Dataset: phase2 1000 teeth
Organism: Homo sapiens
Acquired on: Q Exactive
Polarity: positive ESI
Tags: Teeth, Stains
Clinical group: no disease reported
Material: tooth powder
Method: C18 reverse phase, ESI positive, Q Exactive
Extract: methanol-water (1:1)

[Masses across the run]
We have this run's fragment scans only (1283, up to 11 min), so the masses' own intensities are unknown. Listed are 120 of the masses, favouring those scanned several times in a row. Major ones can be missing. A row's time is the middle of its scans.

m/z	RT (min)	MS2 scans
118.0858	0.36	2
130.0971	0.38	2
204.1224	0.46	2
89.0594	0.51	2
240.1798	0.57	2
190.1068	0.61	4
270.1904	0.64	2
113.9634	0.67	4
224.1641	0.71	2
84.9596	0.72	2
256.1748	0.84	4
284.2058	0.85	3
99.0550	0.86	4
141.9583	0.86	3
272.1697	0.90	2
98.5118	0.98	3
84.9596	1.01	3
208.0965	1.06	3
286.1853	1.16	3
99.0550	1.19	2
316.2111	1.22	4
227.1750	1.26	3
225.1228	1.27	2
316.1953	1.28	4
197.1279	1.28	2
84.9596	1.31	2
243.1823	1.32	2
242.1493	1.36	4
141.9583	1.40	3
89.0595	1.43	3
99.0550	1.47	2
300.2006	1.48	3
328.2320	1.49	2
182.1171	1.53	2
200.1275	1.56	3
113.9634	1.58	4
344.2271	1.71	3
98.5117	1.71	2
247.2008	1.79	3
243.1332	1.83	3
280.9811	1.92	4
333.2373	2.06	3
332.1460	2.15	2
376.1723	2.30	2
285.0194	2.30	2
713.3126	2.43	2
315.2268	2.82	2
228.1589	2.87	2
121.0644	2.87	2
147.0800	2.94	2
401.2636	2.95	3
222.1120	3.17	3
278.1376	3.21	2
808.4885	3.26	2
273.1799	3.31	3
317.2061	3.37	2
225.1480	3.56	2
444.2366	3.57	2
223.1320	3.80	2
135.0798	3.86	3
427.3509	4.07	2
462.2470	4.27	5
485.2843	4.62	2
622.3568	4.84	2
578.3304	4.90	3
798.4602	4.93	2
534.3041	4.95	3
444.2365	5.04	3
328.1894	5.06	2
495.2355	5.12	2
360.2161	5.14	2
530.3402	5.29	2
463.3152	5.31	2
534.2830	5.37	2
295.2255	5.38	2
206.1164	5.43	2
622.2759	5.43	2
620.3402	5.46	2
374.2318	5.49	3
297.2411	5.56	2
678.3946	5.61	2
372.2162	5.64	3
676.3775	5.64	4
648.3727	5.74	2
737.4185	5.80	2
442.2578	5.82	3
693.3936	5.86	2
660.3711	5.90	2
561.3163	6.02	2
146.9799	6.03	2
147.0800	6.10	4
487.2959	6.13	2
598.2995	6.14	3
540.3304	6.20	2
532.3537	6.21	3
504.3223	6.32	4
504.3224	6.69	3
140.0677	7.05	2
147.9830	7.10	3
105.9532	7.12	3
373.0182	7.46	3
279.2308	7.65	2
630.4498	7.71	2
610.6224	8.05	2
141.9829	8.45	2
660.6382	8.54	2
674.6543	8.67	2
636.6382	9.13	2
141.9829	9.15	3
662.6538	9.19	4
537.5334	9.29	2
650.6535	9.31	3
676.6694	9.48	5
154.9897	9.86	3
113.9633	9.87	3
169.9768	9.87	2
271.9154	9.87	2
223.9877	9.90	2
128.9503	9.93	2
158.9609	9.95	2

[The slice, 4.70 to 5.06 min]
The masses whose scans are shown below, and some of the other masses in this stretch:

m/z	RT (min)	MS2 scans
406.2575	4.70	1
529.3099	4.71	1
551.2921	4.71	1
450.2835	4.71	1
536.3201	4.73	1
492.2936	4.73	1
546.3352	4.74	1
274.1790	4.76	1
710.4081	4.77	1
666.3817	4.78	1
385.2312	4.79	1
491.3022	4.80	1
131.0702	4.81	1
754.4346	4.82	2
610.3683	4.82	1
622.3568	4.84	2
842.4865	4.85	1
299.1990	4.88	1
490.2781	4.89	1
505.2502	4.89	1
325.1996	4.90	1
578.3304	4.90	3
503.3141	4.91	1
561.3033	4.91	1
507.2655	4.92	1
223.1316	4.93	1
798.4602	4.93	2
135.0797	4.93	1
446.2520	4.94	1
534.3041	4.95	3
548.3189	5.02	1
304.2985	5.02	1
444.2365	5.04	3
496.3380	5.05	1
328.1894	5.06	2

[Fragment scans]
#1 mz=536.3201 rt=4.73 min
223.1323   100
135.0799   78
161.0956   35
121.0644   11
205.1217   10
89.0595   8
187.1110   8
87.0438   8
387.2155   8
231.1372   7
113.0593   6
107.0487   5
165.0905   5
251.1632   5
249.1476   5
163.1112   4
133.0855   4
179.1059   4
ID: Ion C29H46NO8+, likely [M+NH4]+ of C29H42O8; structure open.

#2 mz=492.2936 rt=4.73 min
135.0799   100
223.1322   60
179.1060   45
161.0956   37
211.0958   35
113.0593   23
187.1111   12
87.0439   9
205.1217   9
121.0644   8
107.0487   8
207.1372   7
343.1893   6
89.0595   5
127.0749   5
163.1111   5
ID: Ion C27H42NO7+, likely [M+NH4]+ of C27H38O7; structure open.

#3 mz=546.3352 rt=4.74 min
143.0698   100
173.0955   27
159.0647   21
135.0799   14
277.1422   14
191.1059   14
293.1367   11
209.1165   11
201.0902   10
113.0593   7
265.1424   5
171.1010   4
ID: Ion C26H48N3O9+, likely [M+NH4]+ of C26H44N2O9; structure open. This ion alone may not settle the call.

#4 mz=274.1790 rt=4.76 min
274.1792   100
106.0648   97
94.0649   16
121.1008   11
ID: Ion C17H24NO2+, likely [M+H]+ of C17H23NO2; structure open.

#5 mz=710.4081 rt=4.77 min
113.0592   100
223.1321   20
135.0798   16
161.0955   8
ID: Ion C37H60NO12+, likely [M+NH4]+ of C37H56O12; structure open. Likely class: Benzene and substituted derivatives.
Possible structures for C37H56O12 [M+NH4]+ (probability):
  C=C(C)C(=O)OCCOCCOCCOCCOCCOCCOCCOc1ccc(C(C)(C)c2ccc(OCCOCCO)cc2)cc1 (in silico) (0.13)
  C=C(C)C(=O)OCCOCCOCCOCCOCCOCCOc1ccc(C(C)(C)c2ccc(OCCOCCOCCO)cc2)cc1 (in silico) (0.04)
  other (0.83)

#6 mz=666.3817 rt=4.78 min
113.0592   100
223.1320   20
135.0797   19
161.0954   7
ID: Ion C35H56NO11+, likely [M+NH4]+ of C35H52O11; structure open. Likely class: Benzene and substituted derivatives.
Possible structures for C35H52O11 [M+NH4]+ (probability):
  C=C(C)C(=O)OCCOCCOCCOc1ccc(C(C)(C)c2ccc(OCCOCCOCCOCCOCCO)cc2)cc1 (in silico) (0.08)
  C=C(C)C(=O)OCCOCCOCCOCCOCCOCCOc1ccc(C(C)(C)c2ccc(OCCOCCO)cc2)cc1 (in silico) (0.05)
  other (0.87)

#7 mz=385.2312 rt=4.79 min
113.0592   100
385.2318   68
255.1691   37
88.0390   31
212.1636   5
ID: Tentatively C=C(C)C(=O)OCCOC(=O)NC1CC(C)(C)CC(C)(CNC(=O)OC)C1 or a related isomer (C19H32N2O6, [M+H]+). Likely class: Carboxylic acids and derivatives.
Possible structures for C19H32N2O6 [M+H]+ (probability):
  C=C(C)C(=O)OCCOC(=O)NC1CC(C)(C)CC(C)(CNC(=O)OC)C1 (0.41)
  C=C(C)C(=O)OCCOC(=O)NCC1(C)CC(NC(=O)OC)CC(C)(C)C1 (in silico) (0.08)
  other (0.51)

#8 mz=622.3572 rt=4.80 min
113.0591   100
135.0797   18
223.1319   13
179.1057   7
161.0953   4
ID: Tentative composition C33H52NO10+.
Possible structures for C33H48O10 [M+NH4]+ (probability):
  C=C(C)C(=O)OCCOCCOCCOc1ccc(C(C)(C)c2ccc(OCCOCCOCCOCCO)cc2)cc1 (in silico) (0.15)
  other (0.85)

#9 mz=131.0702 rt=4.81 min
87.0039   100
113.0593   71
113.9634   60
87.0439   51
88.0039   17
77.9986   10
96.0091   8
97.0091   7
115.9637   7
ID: Losses from the precursor: H2O to 113.0593. Ion C6H11O3+, likely [M+H]+ of C6H10O3; structure open. Some main peaks are unassigned, so the spectrum may be mixed.

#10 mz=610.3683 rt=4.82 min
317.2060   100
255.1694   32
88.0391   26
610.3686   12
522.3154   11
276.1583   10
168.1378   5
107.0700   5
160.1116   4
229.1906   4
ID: Fragments with one fitting formula: 168.1378 C10H18NO+, 88.0391 C3H6NO2+. Tentative formulas, best first: C31H52N3O9+ 0.59.

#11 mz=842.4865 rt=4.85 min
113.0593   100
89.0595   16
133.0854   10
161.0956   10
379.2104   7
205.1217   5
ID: Tentative composition C43H72NO15+.

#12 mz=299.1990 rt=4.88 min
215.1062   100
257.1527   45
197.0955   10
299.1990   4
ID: Tentative composition C20H27O2+.

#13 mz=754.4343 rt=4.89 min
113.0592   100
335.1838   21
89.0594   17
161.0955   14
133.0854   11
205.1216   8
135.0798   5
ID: Ion C39H64NO13+, likely [M+NH4]+ of C39H60O13; structure open.
Possible structures for C39H60O13 [M+NH4]+ (probability):
  C=C(C)C(=O)OCCOCCOCCOc1ccc(C(C)(C)c2ccc(OCCOCCOCCOCCOCCOCCOCCO)cc2)cc1 (in silico) (0.17)
  other (0.83)

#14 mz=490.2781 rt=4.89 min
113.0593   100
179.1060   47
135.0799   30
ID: Ion C27H40NO7+, likely [M+NH4]+ of C27H36O7; structure open. Likely class: Benzene and substituted derivatives.

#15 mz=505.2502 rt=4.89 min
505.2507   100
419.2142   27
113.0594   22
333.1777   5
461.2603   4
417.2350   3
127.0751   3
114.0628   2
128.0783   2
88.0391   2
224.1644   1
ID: Losses from the precursor: CO2 to 461.2603. Fragments with one fitting formula: 127.0751 C7H11O2+, 113.0594 C6H9O2+, 88.0391 C3H6NO2+.

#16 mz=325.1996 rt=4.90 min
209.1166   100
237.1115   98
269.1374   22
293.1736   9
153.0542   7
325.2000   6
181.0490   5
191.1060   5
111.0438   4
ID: Tentative composition C18H29O5+.

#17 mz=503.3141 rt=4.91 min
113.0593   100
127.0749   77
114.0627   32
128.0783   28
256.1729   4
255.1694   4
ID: Fragments with one fitting formula: 127.0749 C7H11O2+, 113.0593 C6H9O2+.

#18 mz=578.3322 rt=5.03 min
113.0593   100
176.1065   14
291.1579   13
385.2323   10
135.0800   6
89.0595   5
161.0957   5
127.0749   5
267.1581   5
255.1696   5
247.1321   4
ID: Ion C31H48NO9+, likely [M+NH4]+ of C31H44O9; structure open. Likely class: Benzene and substituted derivatives.
Possible structures for C31H44O9 [M+NH4]+ (probability):
  C=C(C)C(=O)OCCOCCOc1ccc(C(C)(C)c2ccc(OCCOCCOCCOCCO)cc2)cc1 (in silico) (0.19)
  other (0.81)

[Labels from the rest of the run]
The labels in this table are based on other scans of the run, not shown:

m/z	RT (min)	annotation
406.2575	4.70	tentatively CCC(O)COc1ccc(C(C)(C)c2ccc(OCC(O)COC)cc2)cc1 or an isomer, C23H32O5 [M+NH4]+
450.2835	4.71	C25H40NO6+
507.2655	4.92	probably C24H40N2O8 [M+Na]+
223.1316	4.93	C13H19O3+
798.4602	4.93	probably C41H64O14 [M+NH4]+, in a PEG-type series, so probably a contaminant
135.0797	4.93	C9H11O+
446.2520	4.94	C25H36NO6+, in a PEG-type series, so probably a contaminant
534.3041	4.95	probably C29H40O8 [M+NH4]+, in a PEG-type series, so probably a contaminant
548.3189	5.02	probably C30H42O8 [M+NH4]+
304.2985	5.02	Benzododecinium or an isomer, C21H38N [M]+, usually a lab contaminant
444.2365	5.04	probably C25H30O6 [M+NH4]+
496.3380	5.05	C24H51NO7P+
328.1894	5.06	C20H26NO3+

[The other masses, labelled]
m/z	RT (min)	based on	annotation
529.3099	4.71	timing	probably [M+H]+ of the molecule that gives 546.3352 (C26H44N2O9)
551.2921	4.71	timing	probably [M+Na]+ of the molecule that gives 546.3352 (C26H44N2O9)
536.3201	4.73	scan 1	probably C29H42O8 [M+NH4]+
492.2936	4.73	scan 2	probably C27H38O7 [M+NH4]+
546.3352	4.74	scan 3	probably C26H44N2O9 [M+NH4]+
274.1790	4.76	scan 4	probably C17H23NO2 [M+H]+
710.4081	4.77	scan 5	probably C37H56O12 [M+NH4]+, in a PEG-type series, so probably a contaminant
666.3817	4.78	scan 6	probably C35H52O11 [M+NH4]+, in a PEG-type series, so probably a contaminant
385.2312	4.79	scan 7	tentatively C=C(C)C(=O)OCCOC(=O)NC1CC(C)(C)CC(C)(CNC(=O)OC)C1 or an isomer, C19H32N2O6 [M+H]+, usually a lab contaminant
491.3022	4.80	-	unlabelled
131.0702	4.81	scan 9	probably C6H10O3 [M+H]+ (the spectrum may be mixed)
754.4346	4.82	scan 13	probably C39H60O13 [M+NH4]+, in a PEG-type series, so probably a contaminant
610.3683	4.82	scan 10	unlabelled
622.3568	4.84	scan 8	tentatively C33H52NO10+, in a PEG-type series, so probably a contaminant
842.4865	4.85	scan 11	tentatively C43H72NO15+, in a PEG-type series, so probably a contaminant
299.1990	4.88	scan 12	tentatively C20H27O2+
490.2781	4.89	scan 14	probably C27H36O7 [M+NH4]+, in a PEG-type series, so probably a contaminant
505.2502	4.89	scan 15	unlabelled
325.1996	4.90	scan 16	tentatively C18H29O5+
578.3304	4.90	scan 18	probably C31H44O9 [M+NH4]+, in a PEG-type series, so probably a contaminant
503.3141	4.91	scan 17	unlabelled
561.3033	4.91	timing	probably [M+H]+ of the molecule that gives 578.3304 (C31H44O9), in a PEG-type series, so probably a contaminant

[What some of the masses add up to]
- At 4.74 min, 3 masses probably come from one molecule, C26H44N2O9: 546.3352 [M+NH4]+, 529.3099 [M+H]+ and 551.2921 [M+Na]+.
- At 4.90 min, 2 masses probably come from one molecule, C31H44O9, in a PEG-type series, so probably a contaminant: 578.3304 [M+NH4]+ and 561.3033 [M+H]+.